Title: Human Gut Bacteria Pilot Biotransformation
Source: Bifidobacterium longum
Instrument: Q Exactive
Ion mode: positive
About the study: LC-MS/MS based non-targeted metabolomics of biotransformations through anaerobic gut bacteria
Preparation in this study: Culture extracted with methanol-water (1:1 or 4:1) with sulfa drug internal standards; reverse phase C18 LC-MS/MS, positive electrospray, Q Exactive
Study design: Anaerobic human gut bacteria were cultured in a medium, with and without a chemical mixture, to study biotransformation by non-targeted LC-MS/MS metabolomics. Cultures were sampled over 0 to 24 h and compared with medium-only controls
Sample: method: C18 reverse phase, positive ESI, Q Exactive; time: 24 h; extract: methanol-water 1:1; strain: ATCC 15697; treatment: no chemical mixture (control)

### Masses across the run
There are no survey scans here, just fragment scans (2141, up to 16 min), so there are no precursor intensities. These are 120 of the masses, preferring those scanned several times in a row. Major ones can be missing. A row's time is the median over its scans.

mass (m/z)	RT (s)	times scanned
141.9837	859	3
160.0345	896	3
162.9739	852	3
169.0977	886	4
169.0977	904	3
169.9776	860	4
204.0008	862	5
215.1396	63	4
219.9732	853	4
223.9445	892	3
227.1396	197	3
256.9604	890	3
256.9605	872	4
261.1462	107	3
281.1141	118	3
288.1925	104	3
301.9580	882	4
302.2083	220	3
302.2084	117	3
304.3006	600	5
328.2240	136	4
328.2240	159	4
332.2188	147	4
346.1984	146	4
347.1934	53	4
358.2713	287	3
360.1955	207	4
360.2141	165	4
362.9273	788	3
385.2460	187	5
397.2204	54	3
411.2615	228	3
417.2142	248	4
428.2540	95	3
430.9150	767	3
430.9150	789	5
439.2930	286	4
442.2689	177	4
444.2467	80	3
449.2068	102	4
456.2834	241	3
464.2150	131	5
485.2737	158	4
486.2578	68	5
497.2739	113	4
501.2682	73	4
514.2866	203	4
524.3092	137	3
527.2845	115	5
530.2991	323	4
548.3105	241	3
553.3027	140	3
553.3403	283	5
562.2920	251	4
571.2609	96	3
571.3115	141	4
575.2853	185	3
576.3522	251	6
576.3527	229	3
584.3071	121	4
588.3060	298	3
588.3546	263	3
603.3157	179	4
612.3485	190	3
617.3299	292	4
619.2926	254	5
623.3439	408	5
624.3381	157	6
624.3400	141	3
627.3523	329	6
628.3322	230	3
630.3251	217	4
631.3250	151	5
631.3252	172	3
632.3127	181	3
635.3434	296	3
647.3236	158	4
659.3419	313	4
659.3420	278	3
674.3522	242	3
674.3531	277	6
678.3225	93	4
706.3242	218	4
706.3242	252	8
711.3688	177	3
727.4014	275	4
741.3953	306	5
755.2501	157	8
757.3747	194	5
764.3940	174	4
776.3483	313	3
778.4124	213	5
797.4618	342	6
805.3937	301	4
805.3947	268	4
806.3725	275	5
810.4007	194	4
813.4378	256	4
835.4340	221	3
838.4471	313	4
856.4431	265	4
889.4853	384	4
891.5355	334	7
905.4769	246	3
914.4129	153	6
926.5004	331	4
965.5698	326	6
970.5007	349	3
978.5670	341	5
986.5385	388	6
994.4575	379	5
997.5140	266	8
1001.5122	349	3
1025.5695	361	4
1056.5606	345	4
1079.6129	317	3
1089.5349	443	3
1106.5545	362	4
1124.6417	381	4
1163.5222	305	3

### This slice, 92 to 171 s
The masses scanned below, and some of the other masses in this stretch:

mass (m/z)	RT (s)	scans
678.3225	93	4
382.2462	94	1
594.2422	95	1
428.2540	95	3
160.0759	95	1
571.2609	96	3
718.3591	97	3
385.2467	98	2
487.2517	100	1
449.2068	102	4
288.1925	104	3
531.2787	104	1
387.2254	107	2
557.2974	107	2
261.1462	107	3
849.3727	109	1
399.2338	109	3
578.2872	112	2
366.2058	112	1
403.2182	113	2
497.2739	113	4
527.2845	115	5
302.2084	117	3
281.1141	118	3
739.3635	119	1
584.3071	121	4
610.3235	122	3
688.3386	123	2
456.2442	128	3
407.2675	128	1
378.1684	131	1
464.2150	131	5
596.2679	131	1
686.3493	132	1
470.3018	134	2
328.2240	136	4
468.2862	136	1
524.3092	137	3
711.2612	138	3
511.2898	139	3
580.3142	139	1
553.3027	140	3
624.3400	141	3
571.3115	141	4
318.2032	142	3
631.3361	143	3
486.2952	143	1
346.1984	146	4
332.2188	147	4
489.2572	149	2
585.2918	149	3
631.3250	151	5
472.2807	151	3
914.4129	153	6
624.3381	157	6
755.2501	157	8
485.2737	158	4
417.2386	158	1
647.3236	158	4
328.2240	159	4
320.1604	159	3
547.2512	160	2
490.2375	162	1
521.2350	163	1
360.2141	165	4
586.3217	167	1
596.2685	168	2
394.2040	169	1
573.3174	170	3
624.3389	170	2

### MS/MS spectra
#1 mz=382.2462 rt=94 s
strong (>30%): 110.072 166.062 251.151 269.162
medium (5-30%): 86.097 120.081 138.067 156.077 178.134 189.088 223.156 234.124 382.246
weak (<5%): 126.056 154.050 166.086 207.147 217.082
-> C18H32N5O4+; most likely C18H31N5O4 as [M+H]+. No structure assigned. Estimated probability 0.98. Class: Polypeptides.
Assigned peaks:
- 86.097 C5H12N+
- 110.072 C5H8N3+
- 120.081 C8H10N+
- 138.067 C6H8N3O+
- 156.077 C6H10N3O2+
- 166.062 C7H8N3O2+
- 178.134 C10H16N3+
- 189.088 C7H13N2O4+ (loss of C11H19N3)
- 223.156 C11H19N4O+ (loss of C7H13NO3)
- 234.124 C12H16N3O2+ (loss of C6H16N2O2)
- 251.151 C12H19N4O2+ (loss of C6H13NO2)
- 269.162 C12H21N4O3+ (loss of C6H11NO)
- 382.246 precursor
Possible structures for C18H31N5O4 [M+H]+ (probability):
- CC(C)CC(N)C(=O)NC(Cc1cnc[nH]1)C(=O)NC(CC(C)C)C(=O)O (0.15)
- CCC(C)C(NC(=O)C(Cc1cnc[nH]1)NC(=O)C(N)CC(C)C)C(=O)O (0.09)
- CCC(C)C(N)C(=O)NC(Cc1cnc[nH]1)C(=O)NC(CC(C)C)C(=O)O (0.05)
- CCC(C)C(N)C(=O)NC(Cc1cnc[nH]1)C(=O)NC(C(=O)O)C(C)CC (0.04)
- other (0.67)

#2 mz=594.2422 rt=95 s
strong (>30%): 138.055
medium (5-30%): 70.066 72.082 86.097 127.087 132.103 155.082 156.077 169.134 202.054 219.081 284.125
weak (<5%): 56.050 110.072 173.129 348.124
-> Low-mass fragments fit 169.134 C9H17N2O+, 156.077 C6H10N3O2+, 155.082 C7H11N2O2+, 138.055 C7H8NO2+, 132.103 C6H14NO2+, 127.087 C6H11N2O+, 86.097 C5H12N+. Candidate ion formulas, none certain: C26H36N5O11+, score 0.11. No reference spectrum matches.

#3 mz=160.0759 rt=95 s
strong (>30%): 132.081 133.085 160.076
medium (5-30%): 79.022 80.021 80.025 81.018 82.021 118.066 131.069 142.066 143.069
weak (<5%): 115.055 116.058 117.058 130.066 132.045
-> Composition C10H10NO+; not identified further.

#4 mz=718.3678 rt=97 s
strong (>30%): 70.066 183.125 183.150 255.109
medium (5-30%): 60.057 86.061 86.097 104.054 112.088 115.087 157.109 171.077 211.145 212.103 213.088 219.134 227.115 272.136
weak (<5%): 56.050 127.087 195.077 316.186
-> Low-mass fragments fit 171.077 C7H11N2O3+, 157.109 C6H13N4O+, 115.087 C5H11N2O+, 112.088 C5H10N3+, 86.097 C5H12N+, 86.061 C4H8NO+. Formula: undetermined. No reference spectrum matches.

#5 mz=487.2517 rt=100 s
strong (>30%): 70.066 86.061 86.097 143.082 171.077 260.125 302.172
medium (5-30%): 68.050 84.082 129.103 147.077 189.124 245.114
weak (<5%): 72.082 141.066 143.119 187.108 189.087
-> Low-mass fragments fit 171.077 C7H11N2O3+, 147.077 C5H11N2O3+, 143.082 C6H11N2O2+, 129.103 C6H13N2O+, 86.097 C5H12N+, 86.061 C4H8NO+, 84.082 C5H10N+. Commonly read as 86.097 (leucine or isoleucine immonium), though other structures fit. Formula: undetermined. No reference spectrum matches.

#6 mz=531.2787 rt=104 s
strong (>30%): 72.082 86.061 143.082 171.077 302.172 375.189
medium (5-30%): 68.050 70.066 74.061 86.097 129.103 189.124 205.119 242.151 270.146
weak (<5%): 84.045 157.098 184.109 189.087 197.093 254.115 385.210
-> C22H39N6O9+; most likely C22H38N6O9 as [M+H]+. No structure assigned. Estimated probability 0.84. Class: Carboxylic acids and derivatives. This scan alone may not settle the call.
Assigned peaks:
- 68.050 C4H6N+
- 70.066 C4H8N+
- 72.082 C4H10N+
- 74.061 C3H8NO+
- 86.061 C4H8NO+
- 86.097 C5H12N+
- 129.103 C6H13N2O+
- 143.082 C6H11N2O2+
- 157.098 C7H13N2O2+
- 171.077 C7H11N2O3+
- 189.124 C8H17N2O3+
- 205.119 C8H17N2O4+
- 242.151 C11H20N3O3+
- 270.146 C12H20N3O4+
- 302.172 C13H24N3O5+
- 375.189 C15H27N4O7+ (loss of C7H12N2O2)

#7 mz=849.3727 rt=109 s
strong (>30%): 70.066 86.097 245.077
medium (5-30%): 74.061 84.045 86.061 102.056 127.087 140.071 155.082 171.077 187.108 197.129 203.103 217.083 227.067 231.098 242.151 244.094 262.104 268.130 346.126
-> Low-mass fragments fit 171.077 C7H11N2O3+, 155.082 C7H11N2O2+, 140.071 C7H10NO2+, 127.087 C6H11N2O+, 102.056 C4H8NO2+, 86.097 C5H12N+, 86.061 C4H8NO+, 84.045 C4H6NO+. Commonly read as 86.097 (leucine or isoleucine immonium), 84.045 (glutamate or glutamine fragment), though other structures fit. Formula: undetermined. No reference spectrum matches.

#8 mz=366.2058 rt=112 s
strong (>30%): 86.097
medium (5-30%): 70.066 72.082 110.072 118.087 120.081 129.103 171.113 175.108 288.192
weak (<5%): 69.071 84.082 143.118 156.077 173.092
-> Low-mass fragments fit 171.113 C8H15N2O2+, 129.103 C6H13N2O+, 120.081 C8H10N+, 118.087 C5H12NO2+, 110.072 C5H8N3+, 86.097 C5H12N+. Commonly read as 86.097 (leucine or isoleucine immonium), though other structures fit. Formula: undetermined. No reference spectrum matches.

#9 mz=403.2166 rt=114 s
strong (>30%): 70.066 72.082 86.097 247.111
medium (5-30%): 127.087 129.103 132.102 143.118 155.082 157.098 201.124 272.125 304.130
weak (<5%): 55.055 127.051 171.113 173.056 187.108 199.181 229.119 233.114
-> Low-mass fragments fit 157.098 C7H13N2O2+, 155.082 C7H11N2O2+, 143.118 C7H15N2O+, 132.102 C6H14NO2+, 129.103 C6H13N2O+, 127.087 C6H11N2O+, 86.097 C5H12N+. Commonly read as 86.097 (leucine or isoleucine immonium), though other structures fit. Formula: undetermined. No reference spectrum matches.

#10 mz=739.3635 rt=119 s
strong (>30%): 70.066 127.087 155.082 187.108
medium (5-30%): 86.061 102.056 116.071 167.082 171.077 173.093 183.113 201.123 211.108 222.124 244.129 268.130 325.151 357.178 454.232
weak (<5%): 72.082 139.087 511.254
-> Low-mass fragments fit 173.093 C7H13N2O3+, 171.077 C7H11N2O3+, 167.082 C8H11N2O2+, 155.082 C7H11N2O2+, 127.087 C6H11N2O+, 116.071 C5H10NO2+, 102.056 C4H8NO2+, 86.061 C4H8NO+. Formula: undetermined. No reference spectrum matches.

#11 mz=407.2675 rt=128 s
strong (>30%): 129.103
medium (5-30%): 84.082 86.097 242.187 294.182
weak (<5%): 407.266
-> [M+H]+ of C21H34N4O4; a weak lead is Ile-Lys-Phe, CCC(C)C(N)C(=O)NC(CCCCN)C(=O)NC(Cc1ccccc1)C(=O)O or something close to it. Estimated probability 0.61. Class: Polypeptides.
Assigned peaks:
- 84.082 C5H10N+
- 86.097 C5H12N+
- 129.103 C6H13N2O+
- 242.187 C12H24N3O2+ (loss of C9H11NO2)
- 294.182 C15H24N3O3+ (loss of C6H11NO)
- 407.266 precursor

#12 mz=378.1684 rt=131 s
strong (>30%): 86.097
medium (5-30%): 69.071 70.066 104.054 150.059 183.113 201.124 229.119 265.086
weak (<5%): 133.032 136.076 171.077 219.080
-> [M+H]+ of C15H27N3O6S; a weak lead is Ile-Asp-Met, CCC(C)C(N)C(=O)NC(CC(=O)O)C(=O)NC(CCSC)C(=O)O or something close to it. Estimated probability 0.50. Class: Polypeptides.
Assigned peaks:
- 69.071 C5H9+
- 70.066 C4H8N+
- 86.097 C5H12N+
- 104.054 C4H10NS+
- 133.032 C5H9O2S+
- 150.059 C5H12NO2S+
- 171.077 C7H11N2O3+
- 183.113 C9H15N2O2+ (loss of C6H13NO4S)
- 201.124 C9H17N2O3+ (loss of C6H11NO3S)
- 229.119 C10H17N2O4+ (loss of C5H11NO2S)
- 265.086 C9H17N2O5S+ (loss of C6H11NO)

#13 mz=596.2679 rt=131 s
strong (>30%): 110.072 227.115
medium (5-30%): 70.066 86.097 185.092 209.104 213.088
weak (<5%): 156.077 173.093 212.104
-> Tentative composition C25H38N7O10+. This ion alone may not settle the call. Estimated probability 0.53.
Assigned peaks:
- 70.066 C4H8N+
- 86.097 C5H12N+
- 110.072 C5H8N3+
- 156.077 C6H10N3O2+
- 185.092 C8H13N2O3+
- 209.104 C9H13N4O2+
- 213.088 C9H13N2O4+
- 227.115 C9H15N4O3+

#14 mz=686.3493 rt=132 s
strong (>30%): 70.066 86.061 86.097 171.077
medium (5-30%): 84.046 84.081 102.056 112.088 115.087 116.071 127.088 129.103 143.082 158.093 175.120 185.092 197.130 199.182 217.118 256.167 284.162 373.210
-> Low-mass fragments fit 171.077 C7H11N2O3+, 158.093 C6H12N3O2+, 143.082 C6H11N2O2+, 129.103 C6H13N2O+, 116.071 C5H10NO2+, 115.087 C5H11N2O+, 86.097 C5H12N+, 86.061 C4H8NO+, 84.081 C5H10N+. Commonly read as 86.097 (leucine or isoleucine immonium), though other structures fit. Formula: undetermined. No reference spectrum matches.

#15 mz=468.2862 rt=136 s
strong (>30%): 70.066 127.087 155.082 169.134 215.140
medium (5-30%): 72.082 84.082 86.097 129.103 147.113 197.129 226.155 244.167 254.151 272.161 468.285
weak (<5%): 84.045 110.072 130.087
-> Low-mass fragments fit 169.134 C9H17N2O+, 155.082 C7H11N2O2+, 147.113 C6H15N2O2+, 129.103 C6H13N2O+, 127.087 C6H11N2O+, 84.082 C5H10N+. Formula: undetermined. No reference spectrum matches.

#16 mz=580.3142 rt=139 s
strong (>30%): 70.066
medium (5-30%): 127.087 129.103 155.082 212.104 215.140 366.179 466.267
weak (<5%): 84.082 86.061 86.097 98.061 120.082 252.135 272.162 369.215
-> Low-mass fragments fit 155.082 C7H11N2O2+, 129.103 C6H13N2O+, 127.087 C6H11N2O+. Formula: undetermined. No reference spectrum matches.

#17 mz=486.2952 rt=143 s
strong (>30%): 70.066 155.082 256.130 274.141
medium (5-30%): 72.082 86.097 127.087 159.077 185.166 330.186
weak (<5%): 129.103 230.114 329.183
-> Low-mass fragments fit 159.077 C6H11N2O3+, 155.082 C7H11N2O2+, 127.087 C6H11N2O+, 86.097 C5H12N+. Formula: undetermined. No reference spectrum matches.

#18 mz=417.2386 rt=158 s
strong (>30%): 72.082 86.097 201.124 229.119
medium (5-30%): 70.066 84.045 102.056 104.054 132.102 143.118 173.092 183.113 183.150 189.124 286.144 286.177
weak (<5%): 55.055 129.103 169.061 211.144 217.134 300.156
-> Low-mass fragments fit 173.092 C7H13N2O3+, 143.118 C7H15N2O+, 132.102 C6H14NO2+, 102.056 C4H8NO2+, 86.097 C5H12N+, 84.045 C4H6NO+. Commonly read as 86.097 (leucine or isoleucine immonium), though other structures fit. Formula: undetermined. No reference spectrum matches.

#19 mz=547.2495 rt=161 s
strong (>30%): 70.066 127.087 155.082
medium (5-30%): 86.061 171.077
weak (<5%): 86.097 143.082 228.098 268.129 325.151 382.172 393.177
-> Low-mass fragments fit 171.077 C7H11N2O3+, 155.082 C7H11N2O2+, 127.087 C6H11N2O+, 86.061 C4H8NO+. Formula: undetermined. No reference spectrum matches.

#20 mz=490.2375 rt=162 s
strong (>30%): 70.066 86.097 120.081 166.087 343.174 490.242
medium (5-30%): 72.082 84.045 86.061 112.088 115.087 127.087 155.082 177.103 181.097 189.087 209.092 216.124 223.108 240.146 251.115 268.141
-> Low-mass fragments fit 155.082 C7H11N2O2+, 127.087 C6H11N2O+, 120.081 C8H10N+, 115.087 C5H11N2O+, 112.088 C5H10N3+, 86.097 C5H12N+, 86.061 C4H8NO+. Commonly read as 120.081 (phenylalanine immonium), 86.097 (leucine or isoleucine immonium), though other structures fit. Formula: undetermined. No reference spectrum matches.

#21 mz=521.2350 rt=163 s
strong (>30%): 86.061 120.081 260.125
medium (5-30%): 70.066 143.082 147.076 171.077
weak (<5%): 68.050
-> Low-mass fragments fit 171.077 C7H11N2O3+, 147.076 C5H11N2O3+, 143.082 C6H11N2O2+, 120.081 C8H10N+, 86.061 C4H8NO+. Commonly read as 120.081 (phenylalanine immonium), though other structures fit. Formula: undetermined. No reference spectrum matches.

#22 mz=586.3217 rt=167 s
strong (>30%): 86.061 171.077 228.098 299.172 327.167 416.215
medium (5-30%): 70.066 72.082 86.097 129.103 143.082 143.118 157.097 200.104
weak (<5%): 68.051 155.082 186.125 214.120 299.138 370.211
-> Low-mass fragments fit 171.077 C7H11N2O3+, 157.097 C7H13N2O2+, 143.118 C7H15N2O+, 143.082 C6H11N2O2+, 129.103 C6H13N2O+, 86.097 C5H12N+, 86.061 C4H8NO+, 72.082 C4H10N+. Formula: undetermined. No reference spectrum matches.

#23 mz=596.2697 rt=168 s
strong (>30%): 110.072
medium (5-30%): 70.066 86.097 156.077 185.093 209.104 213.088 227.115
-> Low-mass fragments fit 156.077 C6H10N3O2+, 110.072 C5H8N3+, 86.097 C5H12N+. Commonly read as 110.072 (histidine immonium), though other structures fit. Formula: undetermined. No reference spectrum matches.

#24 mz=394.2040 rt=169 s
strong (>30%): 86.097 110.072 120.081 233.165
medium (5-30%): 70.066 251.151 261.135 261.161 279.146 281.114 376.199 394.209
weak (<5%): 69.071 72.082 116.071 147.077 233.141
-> Low-mass fragments fit 120.081 C8H10N+, 110.072 C5H8N3+, 86.097 C5H12N+. Commonly read as 120.081 (phenylalanine immonium), 110.072 (histidine immonium), 86.097 (leucine or isoleucine immonium), though other structures fit. Formula: undetermined. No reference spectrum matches.

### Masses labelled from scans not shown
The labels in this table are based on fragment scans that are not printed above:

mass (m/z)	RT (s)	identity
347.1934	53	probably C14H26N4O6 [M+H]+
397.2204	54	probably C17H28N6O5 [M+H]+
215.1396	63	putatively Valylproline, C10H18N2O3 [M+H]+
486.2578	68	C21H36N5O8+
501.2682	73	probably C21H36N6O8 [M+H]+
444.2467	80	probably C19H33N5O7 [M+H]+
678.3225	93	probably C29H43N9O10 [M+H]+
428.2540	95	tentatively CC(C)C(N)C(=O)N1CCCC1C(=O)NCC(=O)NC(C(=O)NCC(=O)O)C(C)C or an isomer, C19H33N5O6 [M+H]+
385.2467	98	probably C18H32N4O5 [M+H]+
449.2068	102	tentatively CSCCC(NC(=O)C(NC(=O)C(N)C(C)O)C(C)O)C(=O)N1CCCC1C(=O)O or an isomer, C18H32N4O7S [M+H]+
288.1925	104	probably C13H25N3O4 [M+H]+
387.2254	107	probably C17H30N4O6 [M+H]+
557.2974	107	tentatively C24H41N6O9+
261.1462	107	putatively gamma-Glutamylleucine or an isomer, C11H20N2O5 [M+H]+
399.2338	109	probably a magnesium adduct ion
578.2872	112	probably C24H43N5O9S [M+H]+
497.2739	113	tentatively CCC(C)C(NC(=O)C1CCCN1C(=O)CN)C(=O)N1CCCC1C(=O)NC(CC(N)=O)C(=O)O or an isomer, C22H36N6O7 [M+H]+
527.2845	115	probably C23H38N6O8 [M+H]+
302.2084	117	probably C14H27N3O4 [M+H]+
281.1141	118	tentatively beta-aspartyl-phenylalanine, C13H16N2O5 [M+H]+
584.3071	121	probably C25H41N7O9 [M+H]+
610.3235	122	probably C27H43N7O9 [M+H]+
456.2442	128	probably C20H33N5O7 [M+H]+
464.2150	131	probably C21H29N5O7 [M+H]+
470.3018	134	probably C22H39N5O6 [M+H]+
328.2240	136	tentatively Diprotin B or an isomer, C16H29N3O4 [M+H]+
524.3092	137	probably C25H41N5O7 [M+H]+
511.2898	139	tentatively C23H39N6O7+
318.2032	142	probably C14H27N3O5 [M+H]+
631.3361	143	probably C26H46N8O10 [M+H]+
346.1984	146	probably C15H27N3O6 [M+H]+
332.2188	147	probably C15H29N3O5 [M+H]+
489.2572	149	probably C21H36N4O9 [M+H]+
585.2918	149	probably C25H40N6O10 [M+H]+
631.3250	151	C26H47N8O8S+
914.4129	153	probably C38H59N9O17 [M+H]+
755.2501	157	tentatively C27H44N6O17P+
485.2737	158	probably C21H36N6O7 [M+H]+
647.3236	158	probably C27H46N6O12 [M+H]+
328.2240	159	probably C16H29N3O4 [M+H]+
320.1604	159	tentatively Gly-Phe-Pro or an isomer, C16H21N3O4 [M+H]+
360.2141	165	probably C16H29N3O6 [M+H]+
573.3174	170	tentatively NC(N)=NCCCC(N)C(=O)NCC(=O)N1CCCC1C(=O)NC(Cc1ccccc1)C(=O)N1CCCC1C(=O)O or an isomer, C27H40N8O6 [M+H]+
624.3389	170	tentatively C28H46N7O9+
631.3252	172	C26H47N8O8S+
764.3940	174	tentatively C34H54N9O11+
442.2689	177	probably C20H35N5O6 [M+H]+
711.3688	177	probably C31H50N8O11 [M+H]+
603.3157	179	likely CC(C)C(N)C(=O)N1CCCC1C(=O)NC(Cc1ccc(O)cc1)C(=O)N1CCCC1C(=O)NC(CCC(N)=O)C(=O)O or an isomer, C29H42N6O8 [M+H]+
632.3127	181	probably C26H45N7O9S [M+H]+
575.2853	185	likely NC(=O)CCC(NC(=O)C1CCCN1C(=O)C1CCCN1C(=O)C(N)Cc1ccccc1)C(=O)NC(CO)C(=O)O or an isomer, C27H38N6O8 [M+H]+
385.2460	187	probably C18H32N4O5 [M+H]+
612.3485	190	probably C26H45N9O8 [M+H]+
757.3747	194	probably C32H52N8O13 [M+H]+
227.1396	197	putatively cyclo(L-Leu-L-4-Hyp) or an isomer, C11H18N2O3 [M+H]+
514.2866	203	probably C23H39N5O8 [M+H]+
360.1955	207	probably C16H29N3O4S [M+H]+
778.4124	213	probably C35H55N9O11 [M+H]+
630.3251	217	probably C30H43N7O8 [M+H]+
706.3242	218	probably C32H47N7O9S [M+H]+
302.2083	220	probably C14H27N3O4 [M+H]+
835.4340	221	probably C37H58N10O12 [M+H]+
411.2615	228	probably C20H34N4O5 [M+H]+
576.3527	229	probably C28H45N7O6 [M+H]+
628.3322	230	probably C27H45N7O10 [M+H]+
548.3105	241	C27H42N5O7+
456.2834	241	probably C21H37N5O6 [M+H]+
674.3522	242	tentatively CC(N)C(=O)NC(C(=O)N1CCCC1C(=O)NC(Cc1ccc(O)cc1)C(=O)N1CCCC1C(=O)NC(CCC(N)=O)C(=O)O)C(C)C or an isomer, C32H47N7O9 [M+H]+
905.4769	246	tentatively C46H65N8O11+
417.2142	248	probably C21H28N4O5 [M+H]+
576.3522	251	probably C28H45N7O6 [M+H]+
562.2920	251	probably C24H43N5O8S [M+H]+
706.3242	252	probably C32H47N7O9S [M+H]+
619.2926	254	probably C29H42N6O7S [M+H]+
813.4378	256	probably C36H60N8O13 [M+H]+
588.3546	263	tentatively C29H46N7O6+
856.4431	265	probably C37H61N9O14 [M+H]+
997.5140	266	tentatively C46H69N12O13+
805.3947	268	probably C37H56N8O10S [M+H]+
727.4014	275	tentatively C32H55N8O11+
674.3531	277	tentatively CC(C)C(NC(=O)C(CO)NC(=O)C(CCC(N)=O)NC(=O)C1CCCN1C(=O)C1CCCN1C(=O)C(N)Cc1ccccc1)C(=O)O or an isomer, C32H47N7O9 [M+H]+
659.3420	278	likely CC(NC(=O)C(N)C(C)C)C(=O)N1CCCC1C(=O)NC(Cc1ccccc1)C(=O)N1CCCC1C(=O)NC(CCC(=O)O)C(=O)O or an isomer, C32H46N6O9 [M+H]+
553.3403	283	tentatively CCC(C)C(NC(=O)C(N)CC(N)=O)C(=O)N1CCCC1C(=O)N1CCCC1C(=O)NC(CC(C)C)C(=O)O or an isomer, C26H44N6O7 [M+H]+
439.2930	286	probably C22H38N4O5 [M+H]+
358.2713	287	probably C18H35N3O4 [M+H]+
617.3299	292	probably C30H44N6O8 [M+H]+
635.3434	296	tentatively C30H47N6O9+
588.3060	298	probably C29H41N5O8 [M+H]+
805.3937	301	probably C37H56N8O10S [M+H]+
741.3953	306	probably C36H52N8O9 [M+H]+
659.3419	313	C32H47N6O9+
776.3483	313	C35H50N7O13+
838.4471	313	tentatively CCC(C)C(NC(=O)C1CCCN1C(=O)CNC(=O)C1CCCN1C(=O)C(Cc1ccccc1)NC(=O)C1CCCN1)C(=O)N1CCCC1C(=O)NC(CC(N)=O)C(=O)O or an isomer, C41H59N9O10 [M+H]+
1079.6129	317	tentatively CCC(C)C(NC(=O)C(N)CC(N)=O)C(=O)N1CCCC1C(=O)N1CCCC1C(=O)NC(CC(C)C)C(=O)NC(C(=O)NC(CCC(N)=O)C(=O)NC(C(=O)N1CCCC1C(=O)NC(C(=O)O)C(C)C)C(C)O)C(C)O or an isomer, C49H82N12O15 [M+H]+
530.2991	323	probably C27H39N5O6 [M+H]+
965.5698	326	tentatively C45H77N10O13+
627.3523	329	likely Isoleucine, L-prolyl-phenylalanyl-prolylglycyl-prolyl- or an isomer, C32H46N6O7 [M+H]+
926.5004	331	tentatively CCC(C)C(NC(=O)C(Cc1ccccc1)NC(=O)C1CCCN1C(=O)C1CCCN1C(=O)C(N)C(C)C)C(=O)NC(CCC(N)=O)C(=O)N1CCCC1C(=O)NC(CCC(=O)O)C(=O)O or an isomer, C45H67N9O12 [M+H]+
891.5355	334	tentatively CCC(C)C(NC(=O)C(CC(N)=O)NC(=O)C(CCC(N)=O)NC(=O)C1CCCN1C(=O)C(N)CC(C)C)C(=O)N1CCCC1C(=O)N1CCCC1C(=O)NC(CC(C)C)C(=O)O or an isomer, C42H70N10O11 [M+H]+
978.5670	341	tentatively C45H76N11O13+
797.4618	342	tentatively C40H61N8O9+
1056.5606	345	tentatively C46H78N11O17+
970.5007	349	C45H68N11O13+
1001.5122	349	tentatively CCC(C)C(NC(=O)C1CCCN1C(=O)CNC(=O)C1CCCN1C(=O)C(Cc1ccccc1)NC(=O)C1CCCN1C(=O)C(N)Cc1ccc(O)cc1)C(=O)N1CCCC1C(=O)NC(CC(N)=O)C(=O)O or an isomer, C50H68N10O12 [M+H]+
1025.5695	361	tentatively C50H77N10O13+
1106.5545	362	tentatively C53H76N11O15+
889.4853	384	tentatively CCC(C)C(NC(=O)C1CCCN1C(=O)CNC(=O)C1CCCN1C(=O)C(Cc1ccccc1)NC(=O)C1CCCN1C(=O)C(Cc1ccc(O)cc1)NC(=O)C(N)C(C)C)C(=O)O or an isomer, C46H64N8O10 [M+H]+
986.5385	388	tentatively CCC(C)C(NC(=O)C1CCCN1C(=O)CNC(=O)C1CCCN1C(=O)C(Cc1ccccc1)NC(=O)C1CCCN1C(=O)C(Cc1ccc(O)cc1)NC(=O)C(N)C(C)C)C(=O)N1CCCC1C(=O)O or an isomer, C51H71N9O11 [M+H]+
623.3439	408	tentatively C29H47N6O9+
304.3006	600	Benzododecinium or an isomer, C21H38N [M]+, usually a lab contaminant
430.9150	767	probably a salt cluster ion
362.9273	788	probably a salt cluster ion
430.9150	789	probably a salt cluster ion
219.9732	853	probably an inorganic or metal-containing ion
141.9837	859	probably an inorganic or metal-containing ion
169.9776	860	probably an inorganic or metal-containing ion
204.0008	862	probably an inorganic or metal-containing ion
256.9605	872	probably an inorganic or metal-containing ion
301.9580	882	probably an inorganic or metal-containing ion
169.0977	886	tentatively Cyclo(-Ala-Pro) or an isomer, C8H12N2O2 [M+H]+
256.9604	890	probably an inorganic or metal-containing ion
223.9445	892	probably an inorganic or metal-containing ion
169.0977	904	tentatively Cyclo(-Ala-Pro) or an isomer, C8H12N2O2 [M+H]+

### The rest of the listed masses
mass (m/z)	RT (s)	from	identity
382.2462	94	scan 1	probably C18H31N5O4 [M+H]+
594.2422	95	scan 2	not assigned
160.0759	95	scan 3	probably C10H10NO+
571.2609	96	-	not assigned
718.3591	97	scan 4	not assigned
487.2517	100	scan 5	not assigned
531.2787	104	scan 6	probably C22H38N6O9 [M+H]+
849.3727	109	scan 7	not assigned
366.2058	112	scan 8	not assigned
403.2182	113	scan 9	not assigned
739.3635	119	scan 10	not assigned
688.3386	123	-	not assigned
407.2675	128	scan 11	tentatively Ile-Lys-Phe or an isomer, C21H34N4O4 [M+H]+
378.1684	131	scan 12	tentatively Ile-Asp-Met or an isomer, C15H27N3O6S [M+H]+
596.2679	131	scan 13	tentatively C25H38N7O10+
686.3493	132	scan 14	not assigned
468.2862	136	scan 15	not assigned
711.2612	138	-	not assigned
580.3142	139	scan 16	not assigned
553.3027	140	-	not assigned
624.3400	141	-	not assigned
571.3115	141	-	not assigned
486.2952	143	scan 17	not assigned
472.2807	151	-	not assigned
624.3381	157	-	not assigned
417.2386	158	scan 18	not assigned
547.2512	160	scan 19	not assigned
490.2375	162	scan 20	not assigned
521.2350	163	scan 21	not assigned
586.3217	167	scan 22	not assigned
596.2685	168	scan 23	not assigned
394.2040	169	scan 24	not assigned
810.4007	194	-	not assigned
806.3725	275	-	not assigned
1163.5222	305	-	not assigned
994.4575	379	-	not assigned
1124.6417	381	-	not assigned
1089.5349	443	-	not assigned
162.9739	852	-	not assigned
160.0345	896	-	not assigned